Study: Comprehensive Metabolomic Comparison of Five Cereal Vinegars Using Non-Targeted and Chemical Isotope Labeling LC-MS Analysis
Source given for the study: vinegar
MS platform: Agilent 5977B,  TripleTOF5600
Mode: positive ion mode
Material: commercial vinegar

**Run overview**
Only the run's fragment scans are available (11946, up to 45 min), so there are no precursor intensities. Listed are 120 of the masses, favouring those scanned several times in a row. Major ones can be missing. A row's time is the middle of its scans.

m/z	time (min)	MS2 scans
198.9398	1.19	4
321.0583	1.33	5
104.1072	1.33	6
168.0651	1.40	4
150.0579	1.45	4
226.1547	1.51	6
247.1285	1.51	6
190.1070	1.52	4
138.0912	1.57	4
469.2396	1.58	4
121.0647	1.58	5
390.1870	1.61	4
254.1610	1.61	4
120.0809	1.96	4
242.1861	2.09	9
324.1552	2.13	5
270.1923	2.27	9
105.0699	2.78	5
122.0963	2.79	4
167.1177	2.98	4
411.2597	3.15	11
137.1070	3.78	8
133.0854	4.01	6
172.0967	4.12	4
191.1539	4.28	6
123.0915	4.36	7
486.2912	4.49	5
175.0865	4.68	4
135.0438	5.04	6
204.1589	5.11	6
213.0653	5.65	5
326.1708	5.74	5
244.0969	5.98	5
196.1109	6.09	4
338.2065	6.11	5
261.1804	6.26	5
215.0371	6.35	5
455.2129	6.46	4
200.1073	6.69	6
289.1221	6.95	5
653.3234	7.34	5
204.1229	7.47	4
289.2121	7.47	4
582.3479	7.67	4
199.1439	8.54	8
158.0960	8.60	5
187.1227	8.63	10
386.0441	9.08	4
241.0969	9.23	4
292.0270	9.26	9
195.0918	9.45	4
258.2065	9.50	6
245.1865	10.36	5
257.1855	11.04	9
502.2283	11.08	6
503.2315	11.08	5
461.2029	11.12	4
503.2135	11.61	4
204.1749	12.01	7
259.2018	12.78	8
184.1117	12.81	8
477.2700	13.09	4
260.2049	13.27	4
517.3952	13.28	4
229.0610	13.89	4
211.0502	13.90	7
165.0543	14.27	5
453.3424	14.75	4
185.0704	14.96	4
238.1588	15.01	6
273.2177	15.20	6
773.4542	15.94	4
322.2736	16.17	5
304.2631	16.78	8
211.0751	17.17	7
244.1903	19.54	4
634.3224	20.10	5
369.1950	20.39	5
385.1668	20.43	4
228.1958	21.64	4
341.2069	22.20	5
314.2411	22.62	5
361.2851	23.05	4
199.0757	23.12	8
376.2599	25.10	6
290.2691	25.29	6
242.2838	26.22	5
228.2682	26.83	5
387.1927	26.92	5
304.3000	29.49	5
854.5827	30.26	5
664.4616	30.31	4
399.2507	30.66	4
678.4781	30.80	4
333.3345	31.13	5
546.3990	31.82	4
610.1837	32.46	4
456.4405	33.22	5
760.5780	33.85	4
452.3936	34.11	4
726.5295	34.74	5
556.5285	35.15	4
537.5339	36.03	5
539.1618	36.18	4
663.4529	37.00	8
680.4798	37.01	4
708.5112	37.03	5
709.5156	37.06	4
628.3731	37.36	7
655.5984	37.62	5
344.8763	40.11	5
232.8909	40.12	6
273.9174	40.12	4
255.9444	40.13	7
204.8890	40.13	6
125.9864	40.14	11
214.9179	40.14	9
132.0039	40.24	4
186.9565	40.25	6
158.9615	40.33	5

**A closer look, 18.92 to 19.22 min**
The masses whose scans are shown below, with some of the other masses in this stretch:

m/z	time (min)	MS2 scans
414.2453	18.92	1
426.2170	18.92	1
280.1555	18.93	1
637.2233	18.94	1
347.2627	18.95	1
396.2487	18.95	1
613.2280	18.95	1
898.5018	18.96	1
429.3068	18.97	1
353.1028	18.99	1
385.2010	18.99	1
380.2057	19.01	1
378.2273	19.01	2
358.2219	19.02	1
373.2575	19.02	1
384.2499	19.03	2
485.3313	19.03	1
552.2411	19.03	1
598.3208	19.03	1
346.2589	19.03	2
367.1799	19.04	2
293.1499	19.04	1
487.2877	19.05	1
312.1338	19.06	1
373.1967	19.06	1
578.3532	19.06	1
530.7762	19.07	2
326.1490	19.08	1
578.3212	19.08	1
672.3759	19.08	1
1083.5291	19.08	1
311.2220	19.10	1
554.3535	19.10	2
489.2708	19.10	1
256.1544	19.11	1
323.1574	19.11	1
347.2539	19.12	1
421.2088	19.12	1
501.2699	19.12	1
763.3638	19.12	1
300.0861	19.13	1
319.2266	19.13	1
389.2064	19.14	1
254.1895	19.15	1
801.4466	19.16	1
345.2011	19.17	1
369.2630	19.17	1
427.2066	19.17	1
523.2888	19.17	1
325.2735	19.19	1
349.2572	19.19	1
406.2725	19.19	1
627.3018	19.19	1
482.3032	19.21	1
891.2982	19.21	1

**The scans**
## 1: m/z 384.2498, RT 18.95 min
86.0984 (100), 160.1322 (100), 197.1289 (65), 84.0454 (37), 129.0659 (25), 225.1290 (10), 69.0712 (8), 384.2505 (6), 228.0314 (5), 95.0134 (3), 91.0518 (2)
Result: Best ion formula, uncertain: C19H34N3O5+.

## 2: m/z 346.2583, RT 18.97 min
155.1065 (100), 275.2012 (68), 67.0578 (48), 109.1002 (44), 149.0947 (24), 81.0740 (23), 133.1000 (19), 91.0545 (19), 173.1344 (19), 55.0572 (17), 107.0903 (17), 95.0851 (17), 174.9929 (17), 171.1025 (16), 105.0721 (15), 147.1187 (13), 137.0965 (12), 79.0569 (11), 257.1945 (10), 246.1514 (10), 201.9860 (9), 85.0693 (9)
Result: Composition C18H36NO5+; not identified further.

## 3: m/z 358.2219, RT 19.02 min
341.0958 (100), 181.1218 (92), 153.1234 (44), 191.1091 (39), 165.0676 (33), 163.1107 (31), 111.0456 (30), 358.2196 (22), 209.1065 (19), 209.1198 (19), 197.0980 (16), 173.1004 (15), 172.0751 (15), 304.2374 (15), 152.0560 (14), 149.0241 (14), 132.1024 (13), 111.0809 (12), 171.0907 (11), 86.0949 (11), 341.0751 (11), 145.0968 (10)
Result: By mass alone: 145.0968 C6H13N2O2+.

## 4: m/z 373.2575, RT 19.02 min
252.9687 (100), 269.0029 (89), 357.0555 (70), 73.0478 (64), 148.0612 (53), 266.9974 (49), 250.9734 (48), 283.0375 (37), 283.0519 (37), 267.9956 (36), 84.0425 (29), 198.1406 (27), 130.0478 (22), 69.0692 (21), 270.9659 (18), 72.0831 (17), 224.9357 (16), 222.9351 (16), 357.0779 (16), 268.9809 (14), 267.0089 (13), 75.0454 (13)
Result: By mass alone: 75.0454 C3H7O2+, 69.0692 C5H9+.

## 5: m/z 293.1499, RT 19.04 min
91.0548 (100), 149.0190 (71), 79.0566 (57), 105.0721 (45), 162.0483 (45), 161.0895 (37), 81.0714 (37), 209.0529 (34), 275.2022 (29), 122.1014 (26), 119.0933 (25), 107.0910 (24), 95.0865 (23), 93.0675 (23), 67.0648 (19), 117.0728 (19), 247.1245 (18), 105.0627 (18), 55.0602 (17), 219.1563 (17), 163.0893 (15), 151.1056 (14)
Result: By mass alone: 95.0865 C7H11+, 91.0548 C7H7+. Commonly read as 91.0548 (benzyl or tropylium), though other structures fit.

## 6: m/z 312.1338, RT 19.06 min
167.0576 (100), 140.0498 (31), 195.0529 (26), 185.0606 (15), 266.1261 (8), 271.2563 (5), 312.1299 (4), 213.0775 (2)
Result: [M+H]+ of C17H17N3O3; a weak lead is CC(C)C(NC(=O)c1cc2c(cn1)[nH]c1ccccc12)C(=O)O or something close to it. (p = 0.52).
Peaks:
  140.0498 C10H6N+
  167.0576 C8H9NO3+•
  185.0606 C12H9O2+
Chance of each structure for C17H17N3O3 [M+H]+:
  38% CC(C)C(NC(=O)c1cc2c(cn1)[nH]c1ccccc12)C(=O)O
  62% other

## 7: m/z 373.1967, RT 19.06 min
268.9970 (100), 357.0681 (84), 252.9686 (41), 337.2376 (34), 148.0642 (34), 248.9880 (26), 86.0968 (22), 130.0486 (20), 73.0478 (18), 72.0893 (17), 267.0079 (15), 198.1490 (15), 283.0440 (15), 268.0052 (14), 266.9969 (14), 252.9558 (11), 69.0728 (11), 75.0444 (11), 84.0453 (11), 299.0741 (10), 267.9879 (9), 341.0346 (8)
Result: By mass alone: 86.0968 C5H12N+, 84.0453 C4H6NO+, 75.0444 C3H7O2+. Commonly read as 86.0968 (leucine or isoleucine immonium), though other structures fit.

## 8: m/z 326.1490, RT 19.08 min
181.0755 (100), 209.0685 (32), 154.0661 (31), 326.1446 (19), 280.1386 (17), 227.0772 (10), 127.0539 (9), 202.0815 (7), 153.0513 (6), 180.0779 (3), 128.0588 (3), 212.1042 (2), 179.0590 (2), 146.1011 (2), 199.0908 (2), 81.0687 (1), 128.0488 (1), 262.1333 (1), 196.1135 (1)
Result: Tentatively Cc1nc(C(=O)NC(C(=O)O)C(C)C)cc2c1[nH]c1ccccc12 (C18H19N3O3, [M+H]+). (p = 0.64).
Peaks:
  127.0539 C10H7+
  154.0661 C11H8N+
  181.0755 C12H9N2+
Chance of each structure for C18H19N3O3 [M+H]+:
  64% Cc1nc(C(=O)NC(C(=O)O)C(C)C)cc2c1[nH]c1ccccc12
  36% other

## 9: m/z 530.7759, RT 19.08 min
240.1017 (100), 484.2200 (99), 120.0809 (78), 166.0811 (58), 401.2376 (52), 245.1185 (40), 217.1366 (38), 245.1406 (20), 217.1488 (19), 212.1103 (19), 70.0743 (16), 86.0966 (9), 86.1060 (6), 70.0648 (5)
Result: By mass alone: 120.0809 C8H10N+, 86.0966 C5H12N+, 70.0648 C4H8N+. Commonly read as 120.0809 (phenylalanine immonium), though other structures fit.

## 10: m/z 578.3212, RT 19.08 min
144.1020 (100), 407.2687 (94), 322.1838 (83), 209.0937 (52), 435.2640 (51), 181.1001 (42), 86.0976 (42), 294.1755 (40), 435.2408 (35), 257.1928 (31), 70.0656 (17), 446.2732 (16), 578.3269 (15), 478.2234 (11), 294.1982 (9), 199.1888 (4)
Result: By mass alone: 86.0976 C5H12N+, 70.0656 C4H8N+. Commonly read as 86.0976 (leucine or isoleucine immonium), 70.0656 (proline immonium), though other structures fit.

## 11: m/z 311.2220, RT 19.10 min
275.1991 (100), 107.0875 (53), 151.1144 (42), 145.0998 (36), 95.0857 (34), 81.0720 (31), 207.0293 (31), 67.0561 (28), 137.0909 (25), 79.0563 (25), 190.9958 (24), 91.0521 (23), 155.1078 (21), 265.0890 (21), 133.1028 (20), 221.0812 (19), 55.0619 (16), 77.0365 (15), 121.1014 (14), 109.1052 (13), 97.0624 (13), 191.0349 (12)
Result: Best ion formula, uncertain: C18H31O4+. Another ion of the same compound would help confirm this. Much of the strong signal is not assigned to this ion.

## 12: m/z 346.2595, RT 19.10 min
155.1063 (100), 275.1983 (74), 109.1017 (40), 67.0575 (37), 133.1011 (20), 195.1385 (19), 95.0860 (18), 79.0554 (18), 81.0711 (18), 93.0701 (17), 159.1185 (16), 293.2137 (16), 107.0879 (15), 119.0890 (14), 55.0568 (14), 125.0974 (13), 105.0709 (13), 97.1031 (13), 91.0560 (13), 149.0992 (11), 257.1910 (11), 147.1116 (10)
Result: Likely formula C18H32O5 ([M+NH4]+, ion C18H36NO5+). (p = 0.78).
Peaks:
  79.0554 C6H7+
  81.0711 C6H9+
  93.0701 C7H9+
  95.0860 C7H11+
  105.0709 C8H9+
  109.1017 C8H13+
  125.0974 C8H13O+
  133.1011 C10H13+
  155.1063 C9H15O2+
  257.1910 C18H25O+
  293.2137 C18H29O3+

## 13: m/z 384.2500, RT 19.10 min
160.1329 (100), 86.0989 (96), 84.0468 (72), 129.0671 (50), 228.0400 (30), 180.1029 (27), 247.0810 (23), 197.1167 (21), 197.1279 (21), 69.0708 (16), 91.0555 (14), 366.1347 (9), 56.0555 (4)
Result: Best ion formula, uncertain: C19H34N3O5+. (p = 0.87).
Peaks:
  69.0708 C5H9+
  91.0555 C7H7+
  129.0671 C5H9N2O2+
  160.1329 C8H18NO2+
  180.1029 C10H14NO2+
  197.1279 C10H17N2O2+

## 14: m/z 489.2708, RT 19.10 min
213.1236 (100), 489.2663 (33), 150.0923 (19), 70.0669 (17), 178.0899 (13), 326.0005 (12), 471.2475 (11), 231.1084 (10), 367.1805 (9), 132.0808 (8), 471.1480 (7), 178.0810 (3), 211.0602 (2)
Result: Likely formula C25H36N4O6 ([M+H]+, ion C25H37N4O6+). (p = 0.88).
Peaks:
  132.0808 C9H10N+
  150.0923 C9H12NO+
  213.1236 C10H17N2O3+
  231.1084 C8H15N4O4+
  489.2663 C25H37N4O6+ precursor
Chance of each structure for C25H36N4O6 [M+H]+:
  16% CC(C)C(NC(=O)C(O)C(N)Cc1ccccc1)C(=O)N1CCCC1C(=O)N1CCCC1C(=O)O
  6% CCCC(NC(=O)C(O)C(N)Cc1ccccc1)C(=O)N1CCCC1C(=O)N1CCCC1C(=O)O
  4% CNC(Cc1ccc(O)cc1)C(=O)NC(C(=O)N1CCCC1C(=O)N1CCCC1C(=O)O)C(C)C (in silico)
  3% CCC(C)C(NC(=O)C(N)Cc1ccc(O)cc1)C(=O)N1CCCC1C(=O)N1CCCC1C(=O)O
  71% other

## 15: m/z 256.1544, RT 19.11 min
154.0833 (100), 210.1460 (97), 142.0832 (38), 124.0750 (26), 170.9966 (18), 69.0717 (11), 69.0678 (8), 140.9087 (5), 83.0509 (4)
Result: Best ion formula, uncertain: C13H22NO4+. Much of the strong signal is not assigned to this ion.

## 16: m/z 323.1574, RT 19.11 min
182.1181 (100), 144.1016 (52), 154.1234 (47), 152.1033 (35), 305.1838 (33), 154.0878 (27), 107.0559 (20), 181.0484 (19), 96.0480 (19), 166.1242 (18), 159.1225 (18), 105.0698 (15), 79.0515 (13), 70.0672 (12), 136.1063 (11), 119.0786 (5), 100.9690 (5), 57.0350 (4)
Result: By mass alone: 166.1242 C10H16NO+, 154.1234 C9H16NO+, 105.0698 C8H9+.

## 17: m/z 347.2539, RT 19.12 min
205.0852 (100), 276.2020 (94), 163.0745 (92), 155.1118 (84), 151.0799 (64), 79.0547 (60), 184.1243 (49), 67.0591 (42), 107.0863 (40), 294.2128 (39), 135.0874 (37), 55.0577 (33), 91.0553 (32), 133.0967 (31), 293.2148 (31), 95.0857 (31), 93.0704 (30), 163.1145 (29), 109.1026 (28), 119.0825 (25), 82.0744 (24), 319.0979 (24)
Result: By mass alone: 133.0967 C5H13N2O2+, 109.1026 C8H13+, 107.0863 C8H11+, 95.0857 C7H11+, 93.0704 C7H9+, 91.0553 C7H7+, 79.0547 C6H7+. Commonly read as 91.0553 (benzyl or tropylium), though other structures fit.

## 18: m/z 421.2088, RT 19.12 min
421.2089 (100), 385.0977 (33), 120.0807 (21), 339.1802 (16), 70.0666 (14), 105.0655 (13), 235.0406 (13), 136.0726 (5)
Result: By mass alone: 120.0807 C8H10N+, 105.0655 C3H9N2O2+. Commonly read as 120.0807 (phenylalanine immonium), though other structures fit.

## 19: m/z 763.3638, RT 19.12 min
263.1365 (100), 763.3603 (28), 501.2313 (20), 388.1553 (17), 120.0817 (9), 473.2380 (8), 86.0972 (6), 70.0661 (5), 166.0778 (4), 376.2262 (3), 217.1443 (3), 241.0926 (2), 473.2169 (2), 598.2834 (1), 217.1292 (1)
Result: By mass alone: 120.0817 C8H10N+, 86.0972 C5H12N+.

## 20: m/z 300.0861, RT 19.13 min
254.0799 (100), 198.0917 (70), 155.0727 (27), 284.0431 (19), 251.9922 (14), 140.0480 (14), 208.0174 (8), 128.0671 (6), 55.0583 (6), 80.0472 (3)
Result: Best ion formula, uncertain: C16H14NO5+. (p = 0.64).
Peaks:
  140.0480 C7H8O3+•
  155.0727 C11H9N+•
  198.0917 C13H12NO+
  254.0799 C15H12NO3+

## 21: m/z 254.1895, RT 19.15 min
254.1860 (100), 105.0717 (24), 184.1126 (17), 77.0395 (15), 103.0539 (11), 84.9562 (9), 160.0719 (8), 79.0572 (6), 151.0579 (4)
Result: By mass alone: 103.0539 C8H7+, 77.0395 C6H5+.

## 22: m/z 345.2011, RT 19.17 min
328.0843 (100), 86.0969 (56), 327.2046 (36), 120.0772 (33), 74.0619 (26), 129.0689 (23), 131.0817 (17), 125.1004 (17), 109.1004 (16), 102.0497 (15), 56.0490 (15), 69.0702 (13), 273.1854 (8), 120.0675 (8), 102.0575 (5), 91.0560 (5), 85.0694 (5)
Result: By mass alone: 131.0817 C5H11N2O2+, 86.0969 C5H12N+, 69.0702 C5H9+, 56.0490 C3H6N+. Commonly read as 86.0969 (leucine or isoleucine immonium), though other structures fit.

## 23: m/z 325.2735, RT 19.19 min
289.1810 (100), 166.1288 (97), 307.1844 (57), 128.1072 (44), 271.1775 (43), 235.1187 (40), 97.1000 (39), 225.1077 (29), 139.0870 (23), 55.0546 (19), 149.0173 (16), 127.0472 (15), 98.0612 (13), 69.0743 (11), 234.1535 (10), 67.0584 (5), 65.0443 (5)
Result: By mass alone: 98.0612 C5H8NO+, 55.0546 C4H7+.

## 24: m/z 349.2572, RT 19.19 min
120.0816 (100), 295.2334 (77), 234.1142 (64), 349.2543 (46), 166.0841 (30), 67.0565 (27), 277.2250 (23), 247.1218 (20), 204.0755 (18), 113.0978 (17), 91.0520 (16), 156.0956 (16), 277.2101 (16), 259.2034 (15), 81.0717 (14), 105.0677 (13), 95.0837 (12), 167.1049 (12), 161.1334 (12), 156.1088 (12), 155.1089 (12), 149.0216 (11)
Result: By mass alone: 161.1334 C12H17+, 120.0816 C8H10N+. Commonly read as 120.0816 (phenylalanine immonium), though other structures fit.

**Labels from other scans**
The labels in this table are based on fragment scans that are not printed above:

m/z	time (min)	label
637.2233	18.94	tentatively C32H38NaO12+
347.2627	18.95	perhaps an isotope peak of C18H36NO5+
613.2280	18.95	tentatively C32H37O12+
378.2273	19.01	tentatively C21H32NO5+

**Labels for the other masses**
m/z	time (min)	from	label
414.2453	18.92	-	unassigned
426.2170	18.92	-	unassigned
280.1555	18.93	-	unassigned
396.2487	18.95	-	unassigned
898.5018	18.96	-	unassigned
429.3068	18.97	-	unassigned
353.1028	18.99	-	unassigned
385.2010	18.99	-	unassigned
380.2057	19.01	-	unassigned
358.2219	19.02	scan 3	unassigned
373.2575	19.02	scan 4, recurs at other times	unassigned (perhaps background, or a peak's tail)
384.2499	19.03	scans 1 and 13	tentatively C19H34N3O5+
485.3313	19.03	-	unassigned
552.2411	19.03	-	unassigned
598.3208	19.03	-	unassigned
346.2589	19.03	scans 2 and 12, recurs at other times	probably C18H32O5 [M+NH4]+ (perhaps background, or a peak's tail)
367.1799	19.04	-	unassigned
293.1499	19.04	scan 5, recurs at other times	unassigned (perhaps background, or a peak's tail)
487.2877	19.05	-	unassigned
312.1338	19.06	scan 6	tentatively CC(C)C(NC(=O)c1cc2c(cn1)[nH]c1ccccc12)C(=O)O or an isomer, C17H17N3O3 [M+H]+
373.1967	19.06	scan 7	unassigned
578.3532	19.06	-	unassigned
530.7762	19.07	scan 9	unassigned
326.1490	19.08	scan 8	tentatively Cc1nc(C(=O)NC(C(=O)O)C(C)C)cc2c1[nH]c1ccccc12, C18H19N3O3 [M+H]+
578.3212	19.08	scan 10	unassigned
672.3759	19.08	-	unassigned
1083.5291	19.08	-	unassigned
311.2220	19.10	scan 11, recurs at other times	tentatively C18H31O4+ (the spectrum may be mixed) (perhaps background, or a peak's tail)
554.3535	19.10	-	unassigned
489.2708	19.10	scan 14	probably C25H36N4O6 [M+H]+
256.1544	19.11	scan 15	tentatively C13H22NO4+ (the spectrum may be mixed)
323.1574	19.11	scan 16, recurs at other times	unassigned (perhaps background, or a peak's tail)
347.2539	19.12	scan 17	unassigned
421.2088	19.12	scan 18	unassigned
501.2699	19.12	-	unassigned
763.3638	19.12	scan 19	unassigned
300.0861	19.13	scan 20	tentatively C16H14NO5+
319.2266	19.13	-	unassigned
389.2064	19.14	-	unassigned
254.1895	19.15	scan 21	unassigned
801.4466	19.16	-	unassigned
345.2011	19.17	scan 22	unassigned
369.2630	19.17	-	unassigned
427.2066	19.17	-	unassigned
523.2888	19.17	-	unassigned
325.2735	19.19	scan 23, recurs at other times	unassigned (perhaps background, or a peak's tail)
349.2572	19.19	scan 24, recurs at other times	unassigned (perhaps background, or a peak's tail)
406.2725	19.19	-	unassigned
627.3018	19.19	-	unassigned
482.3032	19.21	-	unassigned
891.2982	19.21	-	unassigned